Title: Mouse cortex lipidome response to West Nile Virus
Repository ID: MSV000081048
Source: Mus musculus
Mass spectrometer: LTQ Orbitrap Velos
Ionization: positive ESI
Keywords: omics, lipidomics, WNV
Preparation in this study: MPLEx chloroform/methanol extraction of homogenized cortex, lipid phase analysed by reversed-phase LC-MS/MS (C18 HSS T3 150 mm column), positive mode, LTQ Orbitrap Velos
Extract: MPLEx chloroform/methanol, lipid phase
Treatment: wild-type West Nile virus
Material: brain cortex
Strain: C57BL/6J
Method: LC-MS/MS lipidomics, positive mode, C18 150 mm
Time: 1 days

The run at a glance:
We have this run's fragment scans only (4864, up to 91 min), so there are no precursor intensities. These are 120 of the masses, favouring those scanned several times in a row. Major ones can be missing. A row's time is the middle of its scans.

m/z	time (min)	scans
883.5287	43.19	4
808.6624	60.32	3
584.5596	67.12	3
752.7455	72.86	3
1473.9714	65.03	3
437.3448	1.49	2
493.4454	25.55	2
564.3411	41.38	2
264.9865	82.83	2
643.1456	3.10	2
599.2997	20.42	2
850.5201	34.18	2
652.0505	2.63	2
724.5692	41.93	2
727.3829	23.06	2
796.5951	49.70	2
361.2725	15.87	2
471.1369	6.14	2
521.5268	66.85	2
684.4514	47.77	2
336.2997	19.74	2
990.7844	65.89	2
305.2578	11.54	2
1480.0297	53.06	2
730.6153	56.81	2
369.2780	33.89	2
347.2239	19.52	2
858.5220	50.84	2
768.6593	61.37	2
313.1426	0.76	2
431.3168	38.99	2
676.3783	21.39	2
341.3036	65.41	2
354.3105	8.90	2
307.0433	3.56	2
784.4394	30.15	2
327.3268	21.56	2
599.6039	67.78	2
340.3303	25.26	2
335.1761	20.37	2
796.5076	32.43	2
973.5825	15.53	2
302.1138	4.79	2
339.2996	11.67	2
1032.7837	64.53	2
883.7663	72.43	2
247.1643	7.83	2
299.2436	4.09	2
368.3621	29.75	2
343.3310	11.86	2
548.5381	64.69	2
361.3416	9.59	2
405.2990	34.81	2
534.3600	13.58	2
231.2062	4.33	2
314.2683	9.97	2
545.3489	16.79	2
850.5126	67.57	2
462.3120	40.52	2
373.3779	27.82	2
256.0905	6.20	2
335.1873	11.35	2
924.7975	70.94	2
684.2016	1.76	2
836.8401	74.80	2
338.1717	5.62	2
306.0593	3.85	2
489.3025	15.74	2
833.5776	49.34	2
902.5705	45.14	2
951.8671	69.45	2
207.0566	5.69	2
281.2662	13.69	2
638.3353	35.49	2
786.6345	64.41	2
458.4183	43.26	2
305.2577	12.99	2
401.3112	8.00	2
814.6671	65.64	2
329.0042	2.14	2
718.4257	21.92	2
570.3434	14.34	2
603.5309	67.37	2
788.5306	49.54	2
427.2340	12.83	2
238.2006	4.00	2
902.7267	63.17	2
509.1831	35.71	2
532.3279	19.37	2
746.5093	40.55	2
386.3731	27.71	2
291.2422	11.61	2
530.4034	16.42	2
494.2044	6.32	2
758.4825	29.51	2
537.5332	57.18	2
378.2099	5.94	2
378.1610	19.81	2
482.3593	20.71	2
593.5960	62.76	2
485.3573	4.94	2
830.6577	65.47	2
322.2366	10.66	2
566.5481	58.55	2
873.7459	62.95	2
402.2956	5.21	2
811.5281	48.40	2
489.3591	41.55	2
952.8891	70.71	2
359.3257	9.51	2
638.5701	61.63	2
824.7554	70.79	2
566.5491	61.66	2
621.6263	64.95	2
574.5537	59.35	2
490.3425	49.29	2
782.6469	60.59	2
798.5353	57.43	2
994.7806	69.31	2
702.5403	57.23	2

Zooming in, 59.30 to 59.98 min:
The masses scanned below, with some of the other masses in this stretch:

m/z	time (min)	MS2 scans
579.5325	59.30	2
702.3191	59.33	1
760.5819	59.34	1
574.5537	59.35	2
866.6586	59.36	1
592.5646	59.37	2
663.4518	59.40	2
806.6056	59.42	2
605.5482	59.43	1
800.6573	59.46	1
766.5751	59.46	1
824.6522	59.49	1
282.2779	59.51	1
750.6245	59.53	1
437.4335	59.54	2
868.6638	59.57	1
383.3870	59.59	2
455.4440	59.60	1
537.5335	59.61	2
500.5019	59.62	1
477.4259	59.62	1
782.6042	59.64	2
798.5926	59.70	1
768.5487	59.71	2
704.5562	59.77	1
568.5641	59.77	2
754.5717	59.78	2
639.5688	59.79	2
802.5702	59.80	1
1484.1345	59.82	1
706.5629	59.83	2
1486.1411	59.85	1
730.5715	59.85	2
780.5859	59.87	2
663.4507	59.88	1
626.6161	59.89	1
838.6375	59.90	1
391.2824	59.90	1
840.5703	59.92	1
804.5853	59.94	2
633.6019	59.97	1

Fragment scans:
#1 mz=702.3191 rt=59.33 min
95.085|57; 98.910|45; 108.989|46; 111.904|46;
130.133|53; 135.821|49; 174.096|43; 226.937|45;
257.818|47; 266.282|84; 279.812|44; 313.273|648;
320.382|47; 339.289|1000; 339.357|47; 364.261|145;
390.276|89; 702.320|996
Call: Small ions: 130.133 C6H16N3+, 95.085 C7H11+.

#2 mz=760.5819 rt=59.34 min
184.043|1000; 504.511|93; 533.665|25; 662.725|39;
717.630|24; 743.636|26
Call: Ion formula probably C42H83NO8P+. Likely class: Glycerophospholipids.
Peak assignments:
m/z 504.511 C34H66NO+

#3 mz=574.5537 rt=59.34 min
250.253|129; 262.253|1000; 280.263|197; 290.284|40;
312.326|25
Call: The ion is C38H72NO2+.
Peak assignments:
m/z 250.253 C17H32N+
m/z 262.253 C18H32N+
m/z 280.263 C18H34NO+
m/z 290.284 C20H36N+

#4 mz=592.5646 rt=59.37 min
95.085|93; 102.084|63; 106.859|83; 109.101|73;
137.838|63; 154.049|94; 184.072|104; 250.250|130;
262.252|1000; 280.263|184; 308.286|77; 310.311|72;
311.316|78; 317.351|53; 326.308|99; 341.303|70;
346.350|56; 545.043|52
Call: C38H74NO3+; most likely C38H73NO3 as [M+H]+. No structure assigned.
Peak assignments:
m/z 95.085 C7H11+
m/z 109.101 C8H13+
m/z 262.252 C18H32N+
m/z 280.263 C18H34NO+
m/z 310.311 C20H40NO+

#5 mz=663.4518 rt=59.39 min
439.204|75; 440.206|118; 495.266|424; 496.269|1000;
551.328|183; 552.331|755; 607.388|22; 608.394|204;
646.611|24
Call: Likely Tris(2,4-di-tert-butylphenyl)phosphate, CC(C)(C)c1ccc(OP(=O)(Oc2ccc(C(C)(C)C)cc2C(C)(C)C)Oc2ccc(C(C)(C)C)cc2C(C)(C)C)c(C(C)(C)C)c1 (C42H63O4P, [M+H]+).

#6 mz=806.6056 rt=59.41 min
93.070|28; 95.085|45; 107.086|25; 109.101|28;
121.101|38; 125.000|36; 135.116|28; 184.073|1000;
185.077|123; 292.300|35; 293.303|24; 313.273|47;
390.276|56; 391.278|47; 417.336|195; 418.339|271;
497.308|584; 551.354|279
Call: Ion formula probably C47H85NO7P+. A better scan would help confirm this.

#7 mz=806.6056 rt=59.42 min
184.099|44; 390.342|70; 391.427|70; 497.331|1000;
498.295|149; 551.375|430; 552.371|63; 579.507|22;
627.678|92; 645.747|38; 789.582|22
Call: Ion formula probably C47H85NO7P+. A better scan would help confirm this.

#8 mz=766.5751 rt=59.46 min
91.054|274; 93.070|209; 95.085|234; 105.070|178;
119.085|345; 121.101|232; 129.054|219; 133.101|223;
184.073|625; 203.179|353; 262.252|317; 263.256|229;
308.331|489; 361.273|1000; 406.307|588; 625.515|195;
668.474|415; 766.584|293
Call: [M+H]+ of PC O-36:5, C44H80NO7P (rule-based lipid annotation).
Peak assignments:
m/z 91.054 C7H7+
m/z 93.070 C7H9+
m/z 95.085 C7H11+
m/z 105.070 C8H9+
m/z 119.085 C9H11+
m/z 121.101 C9H13+
m/z 129.054 C6H9O3+
m/z 133.101 C10H13+
m/z 184.073 C5H15NO4P+
m/z 203.179 C15H23+
m/z 262.252 C18H32N+
m/z 308.331 C21H42N+
m/z 361.273 C23H37O3+
m/z 406.307 C21H45NO4P+
m/z 668.474 C38H69O7P+•

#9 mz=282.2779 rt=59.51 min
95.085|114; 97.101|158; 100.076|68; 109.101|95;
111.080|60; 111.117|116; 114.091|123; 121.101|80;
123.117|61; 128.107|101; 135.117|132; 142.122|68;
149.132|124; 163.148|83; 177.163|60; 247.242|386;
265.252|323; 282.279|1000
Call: Tentatively the lipid FA 18:1 amide (C18H35NO, [M+H]+).
Peak assignments:
m/z 95.085 C7H11+
m/z 97.101 C7H13+
m/z 100.076 C5H10NO+
m/z 109.101 C8H13+
m/z 111.080 C7H11O+
m/z 111.117 C8H15+
m/z 114.091 C6H12NO+
m/z 121.101 C9H13+
m/z 123.117 C9H15+
m/z 128.107 C7H14NO+
m/z 135.117 C10H15+
m/z 142.122 C8H16NO+
m/z 149.132 C11H17+
m/z 247.242 C18H31+ (H2O + NH3 lost)
m/z 265.252 C18H33O+ (NH3 lost)
m/z 282.279 precursor

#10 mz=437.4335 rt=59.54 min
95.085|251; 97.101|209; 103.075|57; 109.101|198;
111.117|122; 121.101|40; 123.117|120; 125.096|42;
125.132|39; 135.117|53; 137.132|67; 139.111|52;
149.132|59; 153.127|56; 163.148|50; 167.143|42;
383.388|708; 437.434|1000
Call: Ion formula probably C29H57O2+. Another ion of the same compound would help confirm this.
Peak assignments:
m/z 95.085 C7H11+
m/z 97.101 C7H13+
m/z 103.075 C5H11O2+
m/z 109.101 C8H13+
m/z 111.117 C8H15+
m/z 121.101 C9H13+
m/z 123.117 C9H15+
m/z 125.096 C8H13O+
m/z 125.132 C9H17+
m/z 135.117 C10H15+
m/z 137.132 C10H17+
m/z 139.111 C9H15O+
m/z 149.132 C11H17+
m/z 153.127 C10H17O+
m/z 163.148 C12H19+
m/z 167.143 C11H19O+
m/z 383.388 C25H51O2+ (C4H6 lost)
m/z 437.434 precursor

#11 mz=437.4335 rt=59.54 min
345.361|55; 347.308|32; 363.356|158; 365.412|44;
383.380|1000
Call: Ion formula probably C29H57O2+. Another ion of the same compound would help confirm this. Some main peaks are unassigned, so the spectrum may be mixed.

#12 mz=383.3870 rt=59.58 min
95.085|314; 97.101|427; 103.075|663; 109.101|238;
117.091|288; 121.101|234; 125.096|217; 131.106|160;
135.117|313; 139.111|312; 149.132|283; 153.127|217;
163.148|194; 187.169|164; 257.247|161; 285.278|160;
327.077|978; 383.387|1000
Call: C25H51O2+; most likely C25H50O2 as [M+H]+. No structure assigned.
Structure candidates for C25H50O2 [M+H]+, most likely first:
Methyl tetracosanoate, CCCCCCCCCCCCCCCCCCCCCCCC(=O)OC 38%
something else 62%
Peak assignments:
m/z 95.085 C7H11+
m/z 97.101 C7H13+
m/z 103.075 C5H11O2+
m/z 109.101 C8H13+
m/z 117.091 C6H13O2+
m/z 121.101 C9H13+
m/z 125.096 C8H13O+
m/z 131.106 C7H15O2+
m/z 135.117 C10H15+
m/z 139.111 C9H15O+
m/z 149.132 C11H17+
m/z 153.127 C10H17O+
m/z 163.148 C12H19+
m/z 187.169 C11H23O2+
m/z 257.247 C16H33O2+
m/z 285.278 C18H37O2+ (C7H14 lost)
m/z 383.387 precursor

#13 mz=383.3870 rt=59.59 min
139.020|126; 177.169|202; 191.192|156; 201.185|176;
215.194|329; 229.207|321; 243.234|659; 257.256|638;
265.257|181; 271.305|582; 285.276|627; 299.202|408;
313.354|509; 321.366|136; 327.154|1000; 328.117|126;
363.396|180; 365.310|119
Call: Ion formula probably C25H51O2+. Some main peaks are unassigned, so the spectrum may be mixed.

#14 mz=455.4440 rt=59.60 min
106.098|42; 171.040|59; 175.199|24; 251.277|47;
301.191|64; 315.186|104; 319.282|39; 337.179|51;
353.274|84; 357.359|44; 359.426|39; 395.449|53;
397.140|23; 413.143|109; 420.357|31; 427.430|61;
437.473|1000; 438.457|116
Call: Ion formula probably C29H59O3+. A better scan would help confirm this.

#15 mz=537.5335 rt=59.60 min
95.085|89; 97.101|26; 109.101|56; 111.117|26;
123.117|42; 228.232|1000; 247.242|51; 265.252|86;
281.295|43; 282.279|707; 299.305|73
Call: C34H69N2O2+; most likely C34H68N2O2 as [M+H]+. No structure assigned.
Peak assignments:
m/z 95.085 C7H11+
m/z 109.101 C8H13+
m/z 123.117 C9H15+
m/z 228.232 C14H30NO+
m/z 247.242 C18H31+
m/z 265.252 C18H33O+
m/z 281.295 C18H37N2+
m/z 282.279 C18H36NO+
m/z 299.305 C18H39N2O+

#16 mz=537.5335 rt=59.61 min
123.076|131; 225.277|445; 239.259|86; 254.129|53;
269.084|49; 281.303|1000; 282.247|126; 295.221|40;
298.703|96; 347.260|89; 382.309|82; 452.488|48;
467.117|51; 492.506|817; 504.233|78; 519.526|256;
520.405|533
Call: The ion is C34H69N2O2+. A better scan would help confirm this.

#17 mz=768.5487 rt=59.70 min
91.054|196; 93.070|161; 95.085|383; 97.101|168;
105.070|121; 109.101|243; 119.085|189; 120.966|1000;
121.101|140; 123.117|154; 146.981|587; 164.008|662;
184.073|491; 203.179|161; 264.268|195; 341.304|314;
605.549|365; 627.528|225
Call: Ion formula probably C41H80NNaO8P+.
Peak assignments:
m/z 91.054 C7H7+
m/z 93.070 C7H9+
m/z 95.085 C7H11+
m/z 97.101 C7H13+
m/z 105.070 C8H9+
m/z 109.101 C8H13+
m/z 119.085 C9H11+
m/z 121.101 C9H13+
m/z 123.117 C9H15+
m/z 146.981 C2H5NaO4P+
m/z 164.008 C2H8NNaO4P+
m/z 203.179 C15H23+
m/z 264.268 C18H34N+
m/z 341.304 C21H41O3+

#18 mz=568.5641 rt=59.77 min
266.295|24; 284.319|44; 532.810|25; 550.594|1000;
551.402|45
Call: Ion formula probably C36H74NO3+. Some main peaks are unassigned, so the spectrum may be mixed.

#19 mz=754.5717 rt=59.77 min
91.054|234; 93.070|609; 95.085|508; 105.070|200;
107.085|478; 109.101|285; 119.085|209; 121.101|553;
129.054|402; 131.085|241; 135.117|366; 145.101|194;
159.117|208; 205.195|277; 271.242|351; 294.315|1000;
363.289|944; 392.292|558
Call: The ion is C43H81NO7P+.
Peak assignments:
m/z 91.054 C7H7+
m/z 93.070 C7H9+
m/z 95.085 C7H11+
m/z 105.070 C8H9+
m/z 107.085 C8H11+
m/z 109.101 C8H13+
m/z 119.085 C9H11+
m/z 121.101 C9H13+
m/z 129.054 C6H9O3+
m/z 131.085 C10H11+
m/z 135.117 C10H15+
m/z 145.101 C11H13+
m/z 159.117 C12H15+
m/z 205.195 C15H25+
m/z 271.242 C20H31+
m/z 294.315 C20H40N+
m/z 363.289 C23H39O3+
m/z 392.292 C20H43NO4P+

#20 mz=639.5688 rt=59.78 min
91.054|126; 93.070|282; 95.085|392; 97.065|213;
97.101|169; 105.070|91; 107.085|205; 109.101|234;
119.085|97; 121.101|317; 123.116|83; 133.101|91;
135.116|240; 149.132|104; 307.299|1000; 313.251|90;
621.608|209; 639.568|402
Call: Ion formula probably C43H75O3+.
Peak assignments:
m/z 91.054 C7H7+
m/z 93.070 C7H9+
m/z 95.085 C7H11+
m/z 97.065 C6H9O+
m/z 97.101 C7H13+
m/z 105.070 C8H9+
m/z 107.085 C8H11+
m/z 109.101 C8H13+
m/z 119.085 C9H11+
m/z 121.101 C9H13+
m/z 123.116 C9H15+
m/z 133.101 C10H13+
m/z 135.116 C10H15+
m/z 149.132 C11H17+
m/z 307.299 C21H39O+
m/z 313.251 C22H33O+
m/z 639.568 precursor

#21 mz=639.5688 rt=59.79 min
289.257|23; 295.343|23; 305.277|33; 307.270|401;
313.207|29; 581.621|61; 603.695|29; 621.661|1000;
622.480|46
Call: Ion formula probably C43H75O3+. A better scan would help confirm this. Some main peaks are unassigned, so the spectrum may be mixed.

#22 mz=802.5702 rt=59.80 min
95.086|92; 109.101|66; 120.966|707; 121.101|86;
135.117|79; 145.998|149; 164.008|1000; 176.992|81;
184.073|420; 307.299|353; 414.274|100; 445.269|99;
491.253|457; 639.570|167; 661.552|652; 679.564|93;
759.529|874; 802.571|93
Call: Ion formula probably C45H82NNaO7P+. Likely class: Glycerophospholipids.
Peak assignments:
m/z 95.086 C7H11+
m/z 109.101 C8H13+
m/z 121.101 C9H13+
m/z 135.117 C10H15+
m/z 145.998 C2H6NNaO3P+
m/z 164.008 C2H8NNaO4P+
m/z 176.992 C3H7NaO5P+
m/z 307.299 C21H39O+
m/z 414.274 C20H42NNaO4P+
m/z 445.269 C21H43NaO6P+
m/z 491.253 C25H41NaO6P+
m/z 759.529 C43H77NaO7P+ (C2H5N lost)
m/z 802.571 precursor

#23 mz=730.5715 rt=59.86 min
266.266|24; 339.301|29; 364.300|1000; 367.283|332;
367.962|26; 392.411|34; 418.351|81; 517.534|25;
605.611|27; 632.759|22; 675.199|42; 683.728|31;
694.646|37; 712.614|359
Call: Ion formula probably C41H81NO7P+.
Peak assignments:
m/z 364.300 C26H38N+
m/z 367.283 C22H39O4+

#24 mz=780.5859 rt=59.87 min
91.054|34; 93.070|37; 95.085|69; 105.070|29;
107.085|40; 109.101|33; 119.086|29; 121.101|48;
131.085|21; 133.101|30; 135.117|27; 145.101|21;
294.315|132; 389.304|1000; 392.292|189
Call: The ion is C45H83NO7P+.
Peak assignments:
m/z 95.085 C7H11+
m/z 107.085 C8H11+
m/z 121.101 C9H13+
m/z 294.315 C20H40N+
m/z 389.304 C25H41O3+
m/z 392.292 C20H43NO4P+

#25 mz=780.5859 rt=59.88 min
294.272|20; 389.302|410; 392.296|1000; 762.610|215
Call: The ion is C45H83NO7P+.

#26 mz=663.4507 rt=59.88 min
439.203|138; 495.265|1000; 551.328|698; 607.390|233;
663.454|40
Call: Likely Tris(2,4-di-tert-butylphenyl)phosphate, CC(C)(C)c1ccc(OP(=O)(Oc2ccc(C(C)(C)C)cc2C(C)(C)C)Oc2ccc(C(C)(C)C)cc2C(C)(C)C)c(C(C)(C)C)c1 (C42H63O4P, [M+H]+).
Structure candidates for C42H63O4P [M+H]+, most likely first:
Tris(2,4-di-tert-butylphenyl)phosphate, CC(C)(C)c1ccc(OP(=O)(Oc2ccc(C(C)(C)C)cc2C(C)(C)C)Oc2ccc(C(C)(C)C)cc2C(C)(C)C)c(C(C)(C)C)c1 80%
tris(3,5-ditert-butylphenyl) phosphate, CC(C)(C)c1cc(OP(=O)(Oc2cc(C(C)(C)C)cc(C(C)(C)C)c2)Oc2cc(C(C)(C)C)cc(C(C)(C)C)c2)cc(C(C)(C)C)c1 4%
something else 16%
Peak assignments:
m/z 439.203 C26H32O4P+
m/z 495.265 C30H40O4P+
m/z 551.328 C34H48O4P+
m/z 607.390 C38H56O4P+ (C4H8 lost)
m/z 663.454 precursor

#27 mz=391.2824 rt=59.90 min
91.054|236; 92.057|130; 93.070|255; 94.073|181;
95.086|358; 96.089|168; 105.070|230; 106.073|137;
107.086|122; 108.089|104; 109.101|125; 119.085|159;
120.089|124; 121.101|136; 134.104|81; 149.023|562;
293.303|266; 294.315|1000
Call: Ion formula probably C24H39O4+.
Peak assignments:
m/z 91.054 C7H7+
m/z 93.070 C7H9+
m/z 95.086 C7H11+
m/z 105.070 C8H9+
m/z 107.086 C8H11+
m/z 109.101 C8H13+
m/z 119.085 C9H11+
m/z 121.101 C9H13+
m/z 149.023 C8H5O3+

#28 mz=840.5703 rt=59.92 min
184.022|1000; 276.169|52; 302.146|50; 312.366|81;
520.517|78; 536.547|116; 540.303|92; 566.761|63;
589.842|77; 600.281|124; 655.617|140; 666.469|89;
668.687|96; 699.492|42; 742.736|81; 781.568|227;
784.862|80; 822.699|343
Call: Ion formula probably C46H83NO10P+. A better scan would help confirm this.

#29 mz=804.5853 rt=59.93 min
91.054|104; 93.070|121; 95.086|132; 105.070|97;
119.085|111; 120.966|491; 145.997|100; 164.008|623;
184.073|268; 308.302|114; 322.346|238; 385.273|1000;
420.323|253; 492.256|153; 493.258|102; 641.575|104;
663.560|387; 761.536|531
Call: Ion formula probably C47H83NO7P+.
Peak assignments:
m/z 91.054 C7H7+
m/z 93.070 C7H9+
m/z 95.086 C7H11+
m/z 105.070 C8H9+
m/z 119.085 C9H11+
m/z 184.073 C5H15NO4P+
m/z 322.346 C22H44N+
m/z 385.273 C25H37O3+
m/z 420.323 C22H47NO4P+
m/z 493.258 C26H40NO6P+•
m/z 761.536 C44H76NO7P+•

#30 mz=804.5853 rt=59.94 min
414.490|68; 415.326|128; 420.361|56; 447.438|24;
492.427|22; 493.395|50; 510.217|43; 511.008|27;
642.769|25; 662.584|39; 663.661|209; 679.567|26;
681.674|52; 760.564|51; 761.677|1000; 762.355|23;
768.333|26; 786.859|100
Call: Ion formula probably C47H83NO7P+. A better scan would help confirm this. Some main peaks are unassigned, so the spectrum may be mixed.

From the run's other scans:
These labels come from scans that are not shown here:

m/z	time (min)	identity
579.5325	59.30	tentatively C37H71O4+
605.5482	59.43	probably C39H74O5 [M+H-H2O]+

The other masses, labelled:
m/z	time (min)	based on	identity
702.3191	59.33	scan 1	unknown
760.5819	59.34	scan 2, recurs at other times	tentatively C42H83NO8P+ (perhaps background, or a peak's tail)
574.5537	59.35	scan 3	C38H72NO2+
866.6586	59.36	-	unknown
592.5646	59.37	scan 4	probably C38H73NO3 [M+H]+
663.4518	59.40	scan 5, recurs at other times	likely Tris(2,4-di-tert-butylphenyl)phosphate, C42H63O4P [M+H]+, usually a lab contaminant (perhaps background, or a peak's tail)
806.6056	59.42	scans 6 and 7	tentatively C47H85NO7P+
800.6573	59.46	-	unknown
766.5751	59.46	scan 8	PC O-36:5, C44H80NO7P [M+H]+
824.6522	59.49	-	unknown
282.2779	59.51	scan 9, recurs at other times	tentatively FA 18:1 amide, C18H35NO [M+H]+, usually a lab contaminant (perhaps background, or a peak's tail)
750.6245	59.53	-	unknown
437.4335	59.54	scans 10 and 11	tentatively C29H57O2+
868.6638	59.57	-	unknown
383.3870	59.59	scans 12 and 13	probably C25H50O2 [M+H]+
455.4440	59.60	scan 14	tentatively C29H59O3+
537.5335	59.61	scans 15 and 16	probably C34H68N2O2 [M+H]+
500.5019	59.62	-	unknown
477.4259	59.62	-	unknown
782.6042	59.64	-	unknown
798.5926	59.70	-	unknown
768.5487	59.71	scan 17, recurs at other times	tentatively C41H80NNaO8P+ (perhaps background, or a peak's tail)
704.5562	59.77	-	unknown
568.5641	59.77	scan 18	tentatively C36H74NO3+ (the spectrum may be mixed)
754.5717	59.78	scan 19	C43H81NO7P+
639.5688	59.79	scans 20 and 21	tentatively C43H75O3+
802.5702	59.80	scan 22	tentatively C45H82NNaO7P+
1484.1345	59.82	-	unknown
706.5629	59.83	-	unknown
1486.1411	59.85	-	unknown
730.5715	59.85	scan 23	tentatively C41H81NO7P+
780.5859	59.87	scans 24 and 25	C45H83NO7P+
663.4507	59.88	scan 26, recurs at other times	likely Tris(2,4-di-tert-butylphenyl)phosphate, C42H63O4P [M+H]+, usually a lab contaminant (perhaps background, or a peak's tail)
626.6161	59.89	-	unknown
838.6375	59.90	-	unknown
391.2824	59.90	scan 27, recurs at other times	tentatively C24H39O4+ (perhaps background, or a peak's tail)
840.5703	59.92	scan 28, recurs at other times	tentatively C46H83NO10P+ (perhaps background, or a peak's tail)
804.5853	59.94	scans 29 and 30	tentatively C47H83NO7P+
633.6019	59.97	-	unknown